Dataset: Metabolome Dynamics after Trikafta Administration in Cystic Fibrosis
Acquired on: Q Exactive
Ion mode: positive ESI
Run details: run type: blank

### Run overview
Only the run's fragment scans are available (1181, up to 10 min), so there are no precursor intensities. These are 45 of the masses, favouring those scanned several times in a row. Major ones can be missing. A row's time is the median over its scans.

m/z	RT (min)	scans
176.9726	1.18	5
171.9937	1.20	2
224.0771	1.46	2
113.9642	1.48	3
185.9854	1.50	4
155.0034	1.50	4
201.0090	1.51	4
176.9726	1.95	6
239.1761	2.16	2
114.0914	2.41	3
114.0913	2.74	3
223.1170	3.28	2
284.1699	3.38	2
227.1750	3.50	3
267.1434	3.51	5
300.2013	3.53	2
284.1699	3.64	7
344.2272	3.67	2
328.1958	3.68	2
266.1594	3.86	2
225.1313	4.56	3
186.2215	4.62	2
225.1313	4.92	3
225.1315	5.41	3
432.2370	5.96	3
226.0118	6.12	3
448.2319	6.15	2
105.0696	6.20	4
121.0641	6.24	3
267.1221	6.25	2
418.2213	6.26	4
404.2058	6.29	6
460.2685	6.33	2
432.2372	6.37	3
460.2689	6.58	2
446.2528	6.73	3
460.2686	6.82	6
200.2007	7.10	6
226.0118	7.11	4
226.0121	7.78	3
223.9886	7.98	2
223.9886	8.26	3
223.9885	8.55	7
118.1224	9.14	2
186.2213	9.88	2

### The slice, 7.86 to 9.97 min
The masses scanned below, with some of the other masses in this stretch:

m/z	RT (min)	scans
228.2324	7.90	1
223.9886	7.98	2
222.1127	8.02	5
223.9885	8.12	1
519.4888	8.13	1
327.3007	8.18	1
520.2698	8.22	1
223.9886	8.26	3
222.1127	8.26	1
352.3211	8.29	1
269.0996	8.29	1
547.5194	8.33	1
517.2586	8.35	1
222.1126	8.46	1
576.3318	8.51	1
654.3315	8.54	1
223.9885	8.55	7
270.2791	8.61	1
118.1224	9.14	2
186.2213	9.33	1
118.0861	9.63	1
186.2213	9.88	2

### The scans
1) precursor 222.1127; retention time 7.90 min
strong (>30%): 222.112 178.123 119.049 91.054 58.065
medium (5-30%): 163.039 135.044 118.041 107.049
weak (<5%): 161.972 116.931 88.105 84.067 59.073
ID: Composition C12H16NO3+; not identified further. Confidence 1.00.
Peaks:
  58.065: C3H8N+
  91.054: C7H7+
  107.049: C7H7O+
  118.041: C8H6O+•
  119.049: C8H7O+
  135.044: C8H7O2+
  163.039: C9H7O3+
  178.123: C11H16NO+
  222.112: C12H16NO3+ (precursor)

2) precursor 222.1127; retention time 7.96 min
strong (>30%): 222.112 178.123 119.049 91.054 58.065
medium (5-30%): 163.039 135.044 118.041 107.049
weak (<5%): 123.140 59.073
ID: Composition C12H16NO3+; not identified further. Confidence 1.00.
Peaks:
  58.065: C3H8N+
  91.054: C7H7+
  107.049: C7H7O+
  118.041: C8H6O+•
  119.049: C8H7O+
  135.044: C8H7O2+
  163.039: C9H7O3+
  178.123: C11H16NO+
  222.112: C12H16NO3+ (precursor)

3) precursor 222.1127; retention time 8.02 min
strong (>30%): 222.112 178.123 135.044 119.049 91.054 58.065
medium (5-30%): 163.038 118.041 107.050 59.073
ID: Composition C12H16NO3+; not identified further. Confidence 1.00.
Peaks:
  58.065: C3H8N+
  91.054: C7H7+
  107.050: C7H7O+
  118.041: C8H6O+•
  119.049: C8H7O+
  135.044: C8H7O2+
  163.038: C9H7O3+
  178.123: C11H16NO+
  222.112: C12H16NO3+ (precursor)

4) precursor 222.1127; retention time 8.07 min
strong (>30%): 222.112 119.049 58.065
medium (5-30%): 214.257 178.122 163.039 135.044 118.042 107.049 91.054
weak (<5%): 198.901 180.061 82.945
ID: Composition C12H16NO3+; not identified further. Confidence 1.00.
Peaks:
  58.065: C3H8N+
  91.054: C7H7+
  107.049: C7H7O+
  118.042: C8H6O+•
  119.049: C8H7O+
  135.044: C8H7O2+
  163.039: C9H7O3+
  178.122: C11H16NO+
  222.112: C12H16NO3+ (precursor)

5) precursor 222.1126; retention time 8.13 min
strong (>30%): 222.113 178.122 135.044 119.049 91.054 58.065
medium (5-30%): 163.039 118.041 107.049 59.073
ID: Composition C12H16NO3+; not identified further. Confidence 1.00.
Peaks:
  58.065: C3H8N+
  91.054: C7H7+
  107.049: C7H7O+
  118.041: C8H6O+•
  119.049: C8H7O+
  135.044: C8H7O2+
  163.039: C9H7O3+
  178.122: C11H16NO+
  222.113: C12H16NO3+ (precursor)

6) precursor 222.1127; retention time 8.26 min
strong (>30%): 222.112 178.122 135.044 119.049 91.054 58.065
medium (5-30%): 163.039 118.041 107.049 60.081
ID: Composition C12H16NO3+; not identified further. Confidence 1.00.
Peaks:
  58.065: C3H8N+
  60.081: C3H10N+
  91.054: C7H7+
  107.049: C7H7O+
  118.041: C8H6O+•
  119.049: C8H7O+
  135.044: C8H7O2+
  163.039: C9H7O3+
  178.122: C11H16NO+
  222.112: C12H16NO3+ (precursor)

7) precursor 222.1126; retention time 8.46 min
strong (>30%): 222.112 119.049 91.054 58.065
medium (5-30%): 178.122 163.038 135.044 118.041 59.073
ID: Composition C12H16NO3+; not identified further. Confidence 1.00.
Peaks:
  58.065: C3H8N+
  91.054: C7H7+
  118.041: C8H6O+•
  119.049: C8H7O+
  135.044: C8H7O2+
  163.038: C9H7O3+
  178.122: C11H16NO+
  222.112: C12H16NO3+ (precursor)

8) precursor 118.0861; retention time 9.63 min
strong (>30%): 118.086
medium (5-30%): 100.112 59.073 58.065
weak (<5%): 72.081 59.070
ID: Composition C5H12NO2+; not identified further. Confidence 1.00.
Peaks:
  58.065: C3H8N+
  72.081: C4H10N+
  118.086: C5H12NO2+ (precursor)

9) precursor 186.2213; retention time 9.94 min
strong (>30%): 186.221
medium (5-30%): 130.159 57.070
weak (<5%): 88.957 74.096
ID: Composition C12H28N+; not identified further. Confidence 1.00. Class: Organonitrogen compounds.
Peaks:
  57.070: C4H9+
  74.096: C4H12N+
  130.159: C8H20N+
  186.221: C12H28N+ (precursor)

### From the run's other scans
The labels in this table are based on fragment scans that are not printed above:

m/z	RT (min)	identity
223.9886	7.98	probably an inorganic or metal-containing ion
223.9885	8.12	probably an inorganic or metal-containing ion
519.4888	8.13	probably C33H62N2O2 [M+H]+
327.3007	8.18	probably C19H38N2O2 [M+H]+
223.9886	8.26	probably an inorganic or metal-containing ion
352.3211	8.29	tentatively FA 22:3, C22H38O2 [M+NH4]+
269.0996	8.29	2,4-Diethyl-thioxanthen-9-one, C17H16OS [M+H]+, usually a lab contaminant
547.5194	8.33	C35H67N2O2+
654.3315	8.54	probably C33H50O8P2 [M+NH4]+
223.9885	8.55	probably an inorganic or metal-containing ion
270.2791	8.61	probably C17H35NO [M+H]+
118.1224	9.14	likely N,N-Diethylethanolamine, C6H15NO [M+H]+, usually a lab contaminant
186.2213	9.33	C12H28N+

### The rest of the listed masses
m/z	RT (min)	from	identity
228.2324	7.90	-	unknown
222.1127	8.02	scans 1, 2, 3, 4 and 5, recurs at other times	C12H16NO3+ (perhaps background, or a peak's tail)
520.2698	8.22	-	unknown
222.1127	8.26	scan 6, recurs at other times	C12H16NO3+ (perhaps background, or a peak's tail)
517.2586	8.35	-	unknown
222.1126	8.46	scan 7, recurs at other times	C12H16NO3+ (perhaps background, or a peak's tail)
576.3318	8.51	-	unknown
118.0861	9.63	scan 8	C5H12NO2+
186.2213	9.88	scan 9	C12H28N+